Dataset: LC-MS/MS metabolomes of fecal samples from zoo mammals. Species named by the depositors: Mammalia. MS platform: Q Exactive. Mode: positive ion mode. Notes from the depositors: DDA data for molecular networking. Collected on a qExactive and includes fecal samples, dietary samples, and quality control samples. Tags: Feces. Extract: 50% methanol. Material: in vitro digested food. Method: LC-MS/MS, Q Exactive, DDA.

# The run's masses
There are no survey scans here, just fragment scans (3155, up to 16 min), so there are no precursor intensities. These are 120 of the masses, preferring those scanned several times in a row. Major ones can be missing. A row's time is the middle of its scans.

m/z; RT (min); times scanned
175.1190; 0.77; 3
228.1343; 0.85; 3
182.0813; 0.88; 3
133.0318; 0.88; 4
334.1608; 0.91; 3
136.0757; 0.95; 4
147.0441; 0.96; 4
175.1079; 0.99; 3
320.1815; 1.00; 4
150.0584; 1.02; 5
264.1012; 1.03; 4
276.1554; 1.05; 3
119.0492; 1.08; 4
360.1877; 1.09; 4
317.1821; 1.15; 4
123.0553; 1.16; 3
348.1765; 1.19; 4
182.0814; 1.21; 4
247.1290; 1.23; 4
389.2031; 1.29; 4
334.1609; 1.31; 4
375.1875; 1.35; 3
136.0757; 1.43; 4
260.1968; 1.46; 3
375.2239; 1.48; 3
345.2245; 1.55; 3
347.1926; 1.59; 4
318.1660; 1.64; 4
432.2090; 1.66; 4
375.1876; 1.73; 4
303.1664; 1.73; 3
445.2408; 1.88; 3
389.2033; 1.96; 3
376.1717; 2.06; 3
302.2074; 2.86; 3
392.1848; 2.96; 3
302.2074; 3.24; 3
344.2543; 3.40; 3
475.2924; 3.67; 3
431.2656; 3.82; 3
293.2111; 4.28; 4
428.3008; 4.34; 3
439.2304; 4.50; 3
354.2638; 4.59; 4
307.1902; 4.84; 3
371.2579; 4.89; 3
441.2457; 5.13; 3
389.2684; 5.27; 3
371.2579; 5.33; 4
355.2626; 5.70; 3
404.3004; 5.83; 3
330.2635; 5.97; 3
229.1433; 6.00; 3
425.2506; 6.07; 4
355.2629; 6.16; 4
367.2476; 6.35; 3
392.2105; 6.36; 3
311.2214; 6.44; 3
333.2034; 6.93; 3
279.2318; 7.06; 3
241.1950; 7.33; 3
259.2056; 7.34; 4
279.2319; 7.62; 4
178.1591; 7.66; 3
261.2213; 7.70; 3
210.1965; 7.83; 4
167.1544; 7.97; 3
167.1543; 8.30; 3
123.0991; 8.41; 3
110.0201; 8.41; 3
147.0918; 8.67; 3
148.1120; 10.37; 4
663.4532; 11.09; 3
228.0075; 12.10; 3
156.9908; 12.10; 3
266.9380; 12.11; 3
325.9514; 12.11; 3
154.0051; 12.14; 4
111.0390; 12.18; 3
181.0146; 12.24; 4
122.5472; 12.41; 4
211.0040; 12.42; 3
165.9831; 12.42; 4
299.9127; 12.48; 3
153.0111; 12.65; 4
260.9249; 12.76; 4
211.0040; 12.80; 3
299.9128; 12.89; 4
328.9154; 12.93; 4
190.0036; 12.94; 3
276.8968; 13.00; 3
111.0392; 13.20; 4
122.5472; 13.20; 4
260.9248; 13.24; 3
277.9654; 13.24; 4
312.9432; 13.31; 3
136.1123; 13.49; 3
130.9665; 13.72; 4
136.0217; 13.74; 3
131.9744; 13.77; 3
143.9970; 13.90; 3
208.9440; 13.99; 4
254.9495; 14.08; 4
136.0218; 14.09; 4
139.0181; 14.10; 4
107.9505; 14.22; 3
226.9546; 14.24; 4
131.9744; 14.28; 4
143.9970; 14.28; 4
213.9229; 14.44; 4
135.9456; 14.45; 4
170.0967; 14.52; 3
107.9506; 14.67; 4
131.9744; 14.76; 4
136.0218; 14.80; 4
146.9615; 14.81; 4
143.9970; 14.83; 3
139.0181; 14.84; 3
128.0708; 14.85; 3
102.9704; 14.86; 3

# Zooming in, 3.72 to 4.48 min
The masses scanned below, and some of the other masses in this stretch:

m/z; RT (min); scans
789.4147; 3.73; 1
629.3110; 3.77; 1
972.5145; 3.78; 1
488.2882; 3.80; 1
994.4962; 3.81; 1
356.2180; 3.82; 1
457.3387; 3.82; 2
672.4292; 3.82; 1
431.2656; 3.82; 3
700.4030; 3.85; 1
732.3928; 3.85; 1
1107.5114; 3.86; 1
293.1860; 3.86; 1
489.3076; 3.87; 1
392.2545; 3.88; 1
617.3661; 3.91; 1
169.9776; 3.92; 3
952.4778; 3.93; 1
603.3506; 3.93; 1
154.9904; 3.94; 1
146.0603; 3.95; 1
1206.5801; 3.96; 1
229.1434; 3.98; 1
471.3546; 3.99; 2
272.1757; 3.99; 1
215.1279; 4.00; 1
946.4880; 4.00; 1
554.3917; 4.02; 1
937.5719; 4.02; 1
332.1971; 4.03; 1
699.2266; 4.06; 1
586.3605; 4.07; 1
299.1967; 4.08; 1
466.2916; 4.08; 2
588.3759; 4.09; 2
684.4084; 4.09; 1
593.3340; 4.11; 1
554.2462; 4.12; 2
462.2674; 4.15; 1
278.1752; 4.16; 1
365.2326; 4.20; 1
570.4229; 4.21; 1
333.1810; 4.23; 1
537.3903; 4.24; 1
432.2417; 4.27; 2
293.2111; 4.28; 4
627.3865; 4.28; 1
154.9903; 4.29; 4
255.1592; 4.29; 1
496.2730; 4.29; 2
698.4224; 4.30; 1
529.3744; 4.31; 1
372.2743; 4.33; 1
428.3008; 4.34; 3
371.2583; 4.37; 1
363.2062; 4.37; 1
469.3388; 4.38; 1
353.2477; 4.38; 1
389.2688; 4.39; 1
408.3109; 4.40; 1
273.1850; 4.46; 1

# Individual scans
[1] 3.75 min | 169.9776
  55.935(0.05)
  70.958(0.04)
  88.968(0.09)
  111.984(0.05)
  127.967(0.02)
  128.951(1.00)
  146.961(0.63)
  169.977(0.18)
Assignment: Likely inorganic or metal-containing ion.

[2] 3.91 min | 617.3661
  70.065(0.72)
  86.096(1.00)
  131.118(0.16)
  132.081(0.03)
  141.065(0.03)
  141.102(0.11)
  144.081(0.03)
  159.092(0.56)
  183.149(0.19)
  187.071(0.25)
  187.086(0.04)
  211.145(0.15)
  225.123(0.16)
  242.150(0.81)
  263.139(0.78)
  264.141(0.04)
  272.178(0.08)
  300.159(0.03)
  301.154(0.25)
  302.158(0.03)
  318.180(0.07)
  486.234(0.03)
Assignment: Formula candidates: C31H49N6O7+ 0.12. Fragments with one fitting formula: 159.092 C10H11N2+, 141.102 C7H13N2O+, 131.118 C6H15N2O+, 86.096 C5H12N+, 70.065 C4H8N+. Possible markers: 159.092 (tryptophan immonium), 86.096 (leucine or isoleucine immonium), 70.065 (proline immonium).

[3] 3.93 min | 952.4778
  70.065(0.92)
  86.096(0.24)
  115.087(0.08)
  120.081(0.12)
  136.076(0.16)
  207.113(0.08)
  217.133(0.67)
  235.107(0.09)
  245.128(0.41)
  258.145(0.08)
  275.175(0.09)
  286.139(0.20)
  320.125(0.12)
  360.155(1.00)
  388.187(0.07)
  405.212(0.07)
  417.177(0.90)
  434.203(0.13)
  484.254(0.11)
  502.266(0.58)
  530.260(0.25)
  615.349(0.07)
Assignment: Ion C46H66N9O13+, likely [M+H]+ of C46H65N9O13; structure open.
Peak assignments:
360.155 = C18H22N3O5+
286.139 = C12H20N3O5+
275.175 = C16H23N2O2+
245.128 = C14H17N2O2+
235.107 = C12H15N2O3+
217.133 = C13H17N2O+
207.113 = C11H15N2O2+
136.076 = C8H10NO+
120.081 = C8H10N+
115.087 = C5H11N2O+
86.096 = C5H12N+
70.065 = C4H8N+

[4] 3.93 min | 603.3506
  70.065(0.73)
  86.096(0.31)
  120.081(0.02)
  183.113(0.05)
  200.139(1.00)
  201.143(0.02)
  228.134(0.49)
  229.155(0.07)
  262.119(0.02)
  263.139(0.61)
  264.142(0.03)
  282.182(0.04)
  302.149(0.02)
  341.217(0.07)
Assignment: Ion C30H47N6O7+, likely [M+H]+ of C30H46N6O7; structure open.
Ranked candidates for C30H46N6O7 [M+H]+:
CCC(C)C(NC(=O)C(N)CC(N)=O)C(=O)NC(C(=O)N1CCCC1C(=O)NC(Cc1ccccc1)C(=O)O)C(C)CC (in silico): 0.11
none of these: 0.89
Peak assignments:
341.217 = C16H29N4O4+
282.182 = C14H24N3O3+
263.139 = C14H19N2O3+
229.155 = C11H21N2O3+
228.134 = C10H18N3O3+
200.139 = C9H18N3O2+
183.113 = C9H15N2O2+
86.096 = C5H12N+
70.065 = C4H8N+

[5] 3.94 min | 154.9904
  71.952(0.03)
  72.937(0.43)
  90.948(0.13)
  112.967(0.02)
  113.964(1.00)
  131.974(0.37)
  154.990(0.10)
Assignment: Likely inorganic or metal-containing ion.

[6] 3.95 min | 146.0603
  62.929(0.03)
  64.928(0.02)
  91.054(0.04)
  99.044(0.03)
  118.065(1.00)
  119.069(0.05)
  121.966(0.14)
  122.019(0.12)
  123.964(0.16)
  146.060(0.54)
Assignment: Composition C9H8NO+; not identified further.
Peak assignments:
146.060 = precursor
118.065 = C8H8N+

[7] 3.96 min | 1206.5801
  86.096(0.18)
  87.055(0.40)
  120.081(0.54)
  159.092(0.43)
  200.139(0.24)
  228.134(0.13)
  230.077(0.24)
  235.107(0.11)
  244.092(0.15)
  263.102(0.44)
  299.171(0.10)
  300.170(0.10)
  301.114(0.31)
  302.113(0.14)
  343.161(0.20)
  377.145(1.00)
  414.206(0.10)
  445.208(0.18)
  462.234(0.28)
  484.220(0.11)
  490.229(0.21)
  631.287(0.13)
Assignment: Best ion formula, uncertain: C56H80N13O17+.
Peak assignments:
343.161 = C14H23N4O6+
302.113 = C15H16N3O4+
300.170 = C17H22N3O2+
263.102 = C13H15N2O4+
244.092 = C9H14N3O5+
235.107 = C12H15N2O3+
230.077 = C8H12N3O5+
228.134 = C10H18N3O3+
200.139 = C9H18N3O2+
159.092 = C10H11N2+
120.081 = C8H10N+
87.055 = C3H7N2O+
86.096 = C5H12N+

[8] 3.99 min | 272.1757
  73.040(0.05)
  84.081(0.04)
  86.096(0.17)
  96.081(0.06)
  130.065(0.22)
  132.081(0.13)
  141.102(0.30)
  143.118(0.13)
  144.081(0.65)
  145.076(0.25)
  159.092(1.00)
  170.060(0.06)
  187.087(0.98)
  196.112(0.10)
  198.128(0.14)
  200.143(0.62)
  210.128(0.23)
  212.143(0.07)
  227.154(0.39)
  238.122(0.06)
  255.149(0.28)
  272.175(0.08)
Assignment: Composition C16H22N3O+; not identified further.
Peak assignments:
272.175 = precursor
255.149 = C16H19N2O+
227.154 = C15H19N2+
212.143 = C15H18N+
210.128 = C15H16N+
200.143 = C14H18N+
198.128 = C14H16N+
196.112 = C14H14N+
187.087 = C11H11N2O+
170.060 = C11H8NO+
159.092 = C10H11N2+
145.076 = C9H9N2+
144.081 = C10H10N+
143.118 = C7H15N2O+
141.102 = C7H13N2O+
132.081 = C9H10N+
130.065 = C9H8N+
96.081 = C6H10N+
86.096 = C5H12N+
84.081 = C5H10N+
73.040 = C2H5N2O+

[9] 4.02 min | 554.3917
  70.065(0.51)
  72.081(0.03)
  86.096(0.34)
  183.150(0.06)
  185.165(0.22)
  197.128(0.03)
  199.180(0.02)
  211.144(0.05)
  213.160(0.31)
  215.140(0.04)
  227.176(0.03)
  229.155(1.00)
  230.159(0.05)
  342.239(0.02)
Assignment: Composition C28H52N5O6+; not identified further.
Peak assignments:
229.155 = C11H21N2O3+
215.140 = C10H19N2O3+
213.160 = C11H21N2O2+
211.144 = C11H19N2O2+
185.165 = C10H21N2O+
183.150 = C10H19N2O+
86.096 = C5H12N+
70.065 = C4H8N+

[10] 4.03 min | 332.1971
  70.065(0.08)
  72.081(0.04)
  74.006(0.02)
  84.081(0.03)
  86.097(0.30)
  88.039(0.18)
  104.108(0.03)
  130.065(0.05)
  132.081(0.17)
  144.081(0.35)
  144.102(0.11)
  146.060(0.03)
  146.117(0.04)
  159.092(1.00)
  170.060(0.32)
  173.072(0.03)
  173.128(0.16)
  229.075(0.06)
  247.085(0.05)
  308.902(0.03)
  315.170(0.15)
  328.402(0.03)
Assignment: Best ion formula, uncertain: C18H26N3O3+.
Ranked candidates for C18H25N3O3 [M+H]+:
COC(=O)C(CC(C)C)NC(=O)C(N)Cc1c[nH]c2ccccc12: 0.09
CCC(C)C(NC(=O)C(N)Cc1c[nH]c2ccccc12)C(=O)OC (in silico): 0.04
none of these: 0.87
Peak assignments:
315.170 = C18H23N2O3+
173.128 = C8H17N2O2+
170.060 = C11H8NO+
159.092 = C10H11N2+
144.102 = C7H14NO2+
144.081 = C10H10N+
132.081 = C9H10N+
130.065 = C9H8N+
88.039 = C3H6NO2+
86.097 = C5H12N+
70.065 = C4H8N+

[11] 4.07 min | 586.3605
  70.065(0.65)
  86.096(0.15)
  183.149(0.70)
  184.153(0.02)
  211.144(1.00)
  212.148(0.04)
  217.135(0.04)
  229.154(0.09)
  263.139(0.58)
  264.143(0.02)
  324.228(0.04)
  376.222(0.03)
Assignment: Ion C31H48N5O6+, likely [M+H]+ of C31H47N5O6; structure open.
Ranked candidates for C31H47N5O6 [M+H]+:
CC(C)CC(N)C(=O)N1CCCC1C(=O)NC(CC(C)C)C(=O)N1CCCC1C(=O)NC(Cc1ccccc1)C(=O)O: 0.27
CCC(C)C(NC(=O)C1CCCN1C(=O)C(N)CC(C)C)C(=O)N1CCCC1C(=O)NC(Cc1ccccc1)C(=O)O (in silico): 0.06
CCC(C)C(N)C(=O)N1CCCC1C(=O)NC(CC(C)C)C(=O)N1CCCC1C(=O)NC(Cc1ccccc1)C(=O)O (in silico): 0.03
none of these: 0.64
Peak assignments:
263.139 = C14H19N2O3+
229.154 = C11H21N2O3+
211.144 = C11H19N2O2+
183.149 = C10H19N2O+
86.096 = C5H12N+
70.065 = C4H8N+

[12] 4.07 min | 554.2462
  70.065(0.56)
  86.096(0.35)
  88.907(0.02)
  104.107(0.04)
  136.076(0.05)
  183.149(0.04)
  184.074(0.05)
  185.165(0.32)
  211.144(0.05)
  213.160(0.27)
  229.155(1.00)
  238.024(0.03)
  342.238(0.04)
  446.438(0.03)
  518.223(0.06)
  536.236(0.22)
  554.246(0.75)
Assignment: Formula candidates: C27H37N3NaO8+ 0.12. Precursor loses H2O to 536.236. Fragments with one fitting formula: 136.076 C8H10NO+, 86.096 C5H12N+, 70.065 C4H8N+. Possible markers: 70.065 (proline immonium).

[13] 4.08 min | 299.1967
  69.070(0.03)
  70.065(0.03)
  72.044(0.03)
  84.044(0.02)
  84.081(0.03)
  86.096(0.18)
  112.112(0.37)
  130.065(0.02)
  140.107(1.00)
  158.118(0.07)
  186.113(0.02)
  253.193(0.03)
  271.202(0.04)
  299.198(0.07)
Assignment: Composition C15H27N2O4+; not identified further.
Peak assignments:
299.198 = precursor
158.118 = C8H16NO2+
140.107 = C8H14NO+
112.112 = C7H14N+
86.096 = C5H12N+

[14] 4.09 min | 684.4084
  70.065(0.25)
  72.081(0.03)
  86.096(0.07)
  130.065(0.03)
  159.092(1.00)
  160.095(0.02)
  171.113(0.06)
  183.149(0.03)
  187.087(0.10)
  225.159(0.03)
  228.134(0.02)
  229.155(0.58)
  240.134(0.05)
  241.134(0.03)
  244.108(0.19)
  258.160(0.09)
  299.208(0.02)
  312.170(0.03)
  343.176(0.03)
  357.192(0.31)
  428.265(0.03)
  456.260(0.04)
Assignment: Ion C35H54N7O7+, likely [M+H]+ of C35H53N7O7; structure open. Class: Polypeptides.
Peak assignments:
456.260 = C24H34N5O4+
258.160 = C15H20N3O+
244.108 = C13H14N3O2+
240.134 = C11H18N3O3+
229.155 = C11H21N2O3+
187.087 = C11H11N2O+
171.113 = C8H15N2O2+
159.092 = C10H11N2+
86.096 = C5H12N+
70.065 = C4H8N+

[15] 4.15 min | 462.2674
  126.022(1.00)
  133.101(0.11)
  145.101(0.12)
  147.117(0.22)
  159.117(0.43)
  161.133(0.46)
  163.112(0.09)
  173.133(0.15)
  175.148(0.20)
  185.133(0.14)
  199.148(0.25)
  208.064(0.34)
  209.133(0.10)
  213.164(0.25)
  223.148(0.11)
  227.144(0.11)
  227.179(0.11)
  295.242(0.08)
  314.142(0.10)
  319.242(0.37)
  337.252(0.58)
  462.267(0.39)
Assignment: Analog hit: taurohyocholic acid | CC(CCC(=O)NCCS(=O)(=O)O)C1CCC2C3C(O)C(O)C4CC(O)CCC4(C)C3CCC12C | [M+H-2H2O]+ | delta -18.0106 | -H2O. That gives C26H40NO4S+. The scaffold is a hypothesis.
Peak assignments:
462.267 = precursor
337.252 = C24H33O+
319.242 = C24H31+
227.179 = C17H23+
227.144 = C16H19O+
223.148 = C17H19+
213.164 = C16H21+
209.133 = C16H17+
208.064 = C7H14NO4S+
199.148 = C15H19+
185.133 = C14H17+
175.148 = C13H19+
173.133 = C13H17+
163.112 = C11H15O+
161.133 = C12H17+
159.117 = C12H15+
147.117 = C11H15+
145.101 = C11H13+
133.101 = C10H13+
126.022 = C2H8NO3S+

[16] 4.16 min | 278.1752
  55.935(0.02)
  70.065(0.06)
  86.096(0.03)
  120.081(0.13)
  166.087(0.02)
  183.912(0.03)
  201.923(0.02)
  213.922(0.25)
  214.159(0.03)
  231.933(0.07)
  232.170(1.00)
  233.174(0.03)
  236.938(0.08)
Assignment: Ion C16H24NO3+, likely [M+H]+ of C16H23NO3; structure open. Class: Carboxylic acids and derivatives.
Peak assignments:
232.170 = C15H22NO+
120.081 = C8H10N+
70.065 = C4H8N+

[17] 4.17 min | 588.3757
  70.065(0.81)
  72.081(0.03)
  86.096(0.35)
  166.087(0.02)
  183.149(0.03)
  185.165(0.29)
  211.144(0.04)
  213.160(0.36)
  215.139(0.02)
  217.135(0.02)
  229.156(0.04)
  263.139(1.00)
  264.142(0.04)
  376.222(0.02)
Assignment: Composition C31H50N5O6+; not identified further. Class: Polypeptides.
Peak assignments:
263.139 = C14H19N2O3+
213.160 = C11H21N2O2+
185.165 = C10H21N2O+
86.096 = C5H12N+
70.065 = C4H8N+

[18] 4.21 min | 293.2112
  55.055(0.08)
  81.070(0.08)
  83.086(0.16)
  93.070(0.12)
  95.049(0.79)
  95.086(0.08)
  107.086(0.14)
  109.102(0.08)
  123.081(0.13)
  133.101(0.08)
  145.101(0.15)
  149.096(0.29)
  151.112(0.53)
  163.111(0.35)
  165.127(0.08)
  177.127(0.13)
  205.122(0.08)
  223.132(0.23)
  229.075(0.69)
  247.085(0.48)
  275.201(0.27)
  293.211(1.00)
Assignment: Composition C18H29O3+; not identified further.
Peak assignments:
293.211 = precursor
275.201 = C18H27O2+
223.132 = C13H19O3+
205.122 = C13H17O2+
177.127 = C12H17O+
165.127 = C11H17O+
163.111 = C11H15O+
151.112 = C10H15O+
149.096 = C10H13O+
145.101 = C11H13+
133.101 = C10H13+
123.081 = C8H11O+
109.102 = C8H13+
107.086 = C8H11+
95.086 = C7H11+
95.049 = C6H7O+
93.070 = C7H9+
83.086 = C6H11+
81.070 = C6H9+
55.055 = C4H7+

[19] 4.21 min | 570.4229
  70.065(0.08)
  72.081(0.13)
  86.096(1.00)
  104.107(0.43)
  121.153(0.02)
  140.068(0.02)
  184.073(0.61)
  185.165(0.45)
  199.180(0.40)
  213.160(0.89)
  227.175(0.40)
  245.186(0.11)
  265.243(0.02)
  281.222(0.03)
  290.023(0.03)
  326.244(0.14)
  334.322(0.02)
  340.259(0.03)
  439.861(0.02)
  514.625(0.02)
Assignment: Fragments with one fitting formula: 104.107 C5H14NO+, 86.096 C5H12N+, 72.081 C4H10N+, 70.065 C4H8N+. Possible markers: 104.107 (choline).

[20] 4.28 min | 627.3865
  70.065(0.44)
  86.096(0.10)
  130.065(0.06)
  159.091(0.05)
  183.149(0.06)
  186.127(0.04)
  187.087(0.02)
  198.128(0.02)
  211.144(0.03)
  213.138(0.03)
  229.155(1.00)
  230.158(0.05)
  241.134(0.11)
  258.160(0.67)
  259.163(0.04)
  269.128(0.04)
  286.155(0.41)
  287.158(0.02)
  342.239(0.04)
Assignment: Ion C33H51N6O6+, likely [M+H]+ of C33H50N6O6; structure open. Class: Polypeptides.
Peak assignments:
286.155 = C16H20N3O2+
258.160 = C15H20N3O+
241.134 = C15H17N2O+
229.155 = C11H21N2O3+
186.127 = C13H16N+
183.149 = C10H19N2O+
159.091 = C10H11N2+
130.065 = C9H8N+
86.096 = C5H12N+
70.065 = C4H8N+

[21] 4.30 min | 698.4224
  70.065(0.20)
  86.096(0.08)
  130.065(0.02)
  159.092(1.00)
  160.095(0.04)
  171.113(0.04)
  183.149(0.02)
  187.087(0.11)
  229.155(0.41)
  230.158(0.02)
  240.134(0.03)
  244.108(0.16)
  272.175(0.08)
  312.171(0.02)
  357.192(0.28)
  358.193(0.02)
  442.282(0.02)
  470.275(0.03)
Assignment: Formula candidates: C35H60N3O11+ 0.60. Under C35H60N3O11+: assigned product ions: 357.192 C18H29O7+, 272.175 C16H22N3O+, 244.108 C13H14N3O2+, 229.155 C11H21N2O3+, 187.087 C11H11N2O+, 171.113 C8H15N2O2+, 159.092 C10H11N2+, 86.096 C5H12N+, 70.065 C4H8N+.

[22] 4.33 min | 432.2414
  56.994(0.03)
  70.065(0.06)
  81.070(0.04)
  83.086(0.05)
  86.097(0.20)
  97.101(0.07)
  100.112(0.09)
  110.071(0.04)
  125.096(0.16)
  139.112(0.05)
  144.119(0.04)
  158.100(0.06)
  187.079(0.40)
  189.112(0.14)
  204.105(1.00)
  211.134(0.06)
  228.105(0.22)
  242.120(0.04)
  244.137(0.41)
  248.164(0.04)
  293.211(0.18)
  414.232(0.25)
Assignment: Ion C21H38NO6S+, likely [M+H]+ of C21H37NO6S; structure open.
Peak assignments:
414.232 = C21H36NO5S+
293.211 = C18H29O3+
248.164 = C15H22NO2+
244.137 = C12H22NO2S+
242.120 = C12H20NO2S+
228.105 = C11H18NO2S+
211.134 = C12H19O3+
204.105 = C9H18NO2S+
189.112 = C9H17O4+
187.079 = C9H15O2S+
158.100 = C8H16NS+
139.112 = C9H15O+
125.096 = C8H13O+
100.112 = C6H14N+
97.101 = C7H13+
86.097 = C5H12N+
83.086 = C6H11+
70.065 = C4H8N+

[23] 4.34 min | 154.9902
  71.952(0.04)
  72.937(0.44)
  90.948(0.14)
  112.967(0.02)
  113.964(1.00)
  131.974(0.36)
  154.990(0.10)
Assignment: Likely inorganic or metal-containing ion.

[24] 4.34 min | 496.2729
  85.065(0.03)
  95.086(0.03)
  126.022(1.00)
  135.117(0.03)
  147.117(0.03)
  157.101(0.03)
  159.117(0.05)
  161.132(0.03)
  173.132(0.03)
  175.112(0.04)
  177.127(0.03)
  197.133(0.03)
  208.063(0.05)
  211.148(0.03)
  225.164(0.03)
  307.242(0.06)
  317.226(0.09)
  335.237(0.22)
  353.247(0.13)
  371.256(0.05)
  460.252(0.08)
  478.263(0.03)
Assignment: Ion C26H42NO6S+, likely [M+H]+ of C26H41NO6S; structure open.
Peak assignments:
460.252 = C26H38NO4S+
353.247 = C24H33O2+
335.237 = C24H31O+
317.226 = C24H29+
307.242 = C23H31+
208.063 = C7H14NO4S+
159.117 = C12H15+
126.022 = C2H8NO3S+

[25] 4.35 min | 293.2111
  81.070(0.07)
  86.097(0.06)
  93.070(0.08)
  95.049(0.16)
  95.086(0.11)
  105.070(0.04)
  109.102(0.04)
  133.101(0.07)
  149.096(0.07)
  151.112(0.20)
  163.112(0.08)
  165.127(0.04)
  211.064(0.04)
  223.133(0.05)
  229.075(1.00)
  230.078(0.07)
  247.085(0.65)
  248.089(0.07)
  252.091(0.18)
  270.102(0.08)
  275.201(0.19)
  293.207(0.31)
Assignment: Composition C18H29O3+; not identified further. Some main peaks are unassigned, so the spectrum may be mixed.

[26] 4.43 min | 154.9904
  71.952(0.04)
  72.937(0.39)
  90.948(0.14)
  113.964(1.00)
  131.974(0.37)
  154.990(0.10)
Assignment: Likely inorganic or metal-containing ion.

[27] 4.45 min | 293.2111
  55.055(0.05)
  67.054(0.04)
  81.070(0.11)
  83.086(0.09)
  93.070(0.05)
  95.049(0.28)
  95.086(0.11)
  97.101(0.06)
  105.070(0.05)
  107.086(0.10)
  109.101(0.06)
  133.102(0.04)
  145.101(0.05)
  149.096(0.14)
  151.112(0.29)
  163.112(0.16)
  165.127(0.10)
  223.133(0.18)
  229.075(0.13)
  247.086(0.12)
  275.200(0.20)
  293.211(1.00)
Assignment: Formula only (level 4): ion C18H29O3+; adduct uncertain.
Peak assignments:
293.211 = precursor
275.200 = C18H27O2+
223.133 = C13H19O3+
165.127 = C11H17O+
163.112 = C11H15O+
151.112 = C10H15O+
149.096 = C10H13O+
145.101 = C11H13+
133.102 = C10H13+
109.101 = C8H13+
107.086 = C8H11+
105.070 = C8H9+
97.101 = C7H13+
95.086 = C7H11+
95.049 = C6H7O+
93.070 = C7H9+
83.086 = C6H11+
81.070 = C6H9+
67.054 = C5H7+
55.055 = C4H7+

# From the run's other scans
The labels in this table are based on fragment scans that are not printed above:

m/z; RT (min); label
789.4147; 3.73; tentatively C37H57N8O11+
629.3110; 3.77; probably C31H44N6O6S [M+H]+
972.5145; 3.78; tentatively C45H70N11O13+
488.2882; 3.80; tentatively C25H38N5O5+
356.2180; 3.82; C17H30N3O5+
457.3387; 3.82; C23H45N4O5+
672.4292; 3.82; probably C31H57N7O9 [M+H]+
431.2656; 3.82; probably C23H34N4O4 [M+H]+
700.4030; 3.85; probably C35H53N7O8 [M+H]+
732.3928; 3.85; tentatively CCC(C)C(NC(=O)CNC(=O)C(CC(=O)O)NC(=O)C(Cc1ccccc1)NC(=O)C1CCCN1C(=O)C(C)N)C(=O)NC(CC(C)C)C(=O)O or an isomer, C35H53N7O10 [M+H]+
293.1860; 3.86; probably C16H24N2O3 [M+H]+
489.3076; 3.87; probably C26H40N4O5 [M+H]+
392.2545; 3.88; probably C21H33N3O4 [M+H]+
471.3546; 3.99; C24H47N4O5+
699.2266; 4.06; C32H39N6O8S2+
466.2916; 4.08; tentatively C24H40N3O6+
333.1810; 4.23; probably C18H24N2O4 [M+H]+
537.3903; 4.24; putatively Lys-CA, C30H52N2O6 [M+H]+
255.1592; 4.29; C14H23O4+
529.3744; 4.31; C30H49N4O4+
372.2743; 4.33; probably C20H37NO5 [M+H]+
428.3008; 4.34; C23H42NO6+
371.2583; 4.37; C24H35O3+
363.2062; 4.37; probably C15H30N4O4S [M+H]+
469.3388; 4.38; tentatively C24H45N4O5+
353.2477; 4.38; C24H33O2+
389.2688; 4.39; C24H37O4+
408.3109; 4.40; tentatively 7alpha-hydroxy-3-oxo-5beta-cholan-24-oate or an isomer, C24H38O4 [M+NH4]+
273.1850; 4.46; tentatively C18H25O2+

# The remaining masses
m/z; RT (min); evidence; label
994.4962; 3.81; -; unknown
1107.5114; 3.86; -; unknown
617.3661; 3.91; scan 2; unknown
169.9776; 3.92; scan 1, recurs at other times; probably an inorganic or metal-containing ion (perhaps background, or a peak's tail)
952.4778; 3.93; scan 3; probably C46H65N9O13 [M+H]+
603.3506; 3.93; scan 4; probably C30H46N6O7 [M+H]+
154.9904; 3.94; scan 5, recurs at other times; probably an inorganic or metal-containing ion (perhaps background, or a peak's tail)
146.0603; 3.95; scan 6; C9H8NO+
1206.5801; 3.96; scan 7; tentatively C56H80N13O17+
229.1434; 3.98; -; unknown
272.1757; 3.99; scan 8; C16H22N3O+
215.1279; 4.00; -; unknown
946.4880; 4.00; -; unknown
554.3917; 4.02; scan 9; C28H52N5O6+
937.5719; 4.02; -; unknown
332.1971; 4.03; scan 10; tentatively C18H26N3O3+
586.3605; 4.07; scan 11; probably C31H47N5O6 [M+H]+
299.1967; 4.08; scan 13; C15H27N2O4+
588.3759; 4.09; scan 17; C31H50N5O6+
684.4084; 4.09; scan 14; probably C35H53N7O7 [M+H]+
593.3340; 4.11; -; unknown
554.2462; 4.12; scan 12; unknown
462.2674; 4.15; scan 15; C26H40NO4S+
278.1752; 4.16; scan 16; probably C16H23NO3 [M+H]+
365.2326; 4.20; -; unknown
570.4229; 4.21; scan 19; unknown
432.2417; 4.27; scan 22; probably C21H37NO6S [M+H]+
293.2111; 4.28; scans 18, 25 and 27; C18H29O3+
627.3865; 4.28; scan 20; probably C33H50N6O6 [M+H]+
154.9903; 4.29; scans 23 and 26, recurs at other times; probably an inorganic or metal-containing ion (perhaps background, or a peak's tail)
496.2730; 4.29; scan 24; probably C26H41NO6S [M+H]+
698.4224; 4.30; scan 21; unknown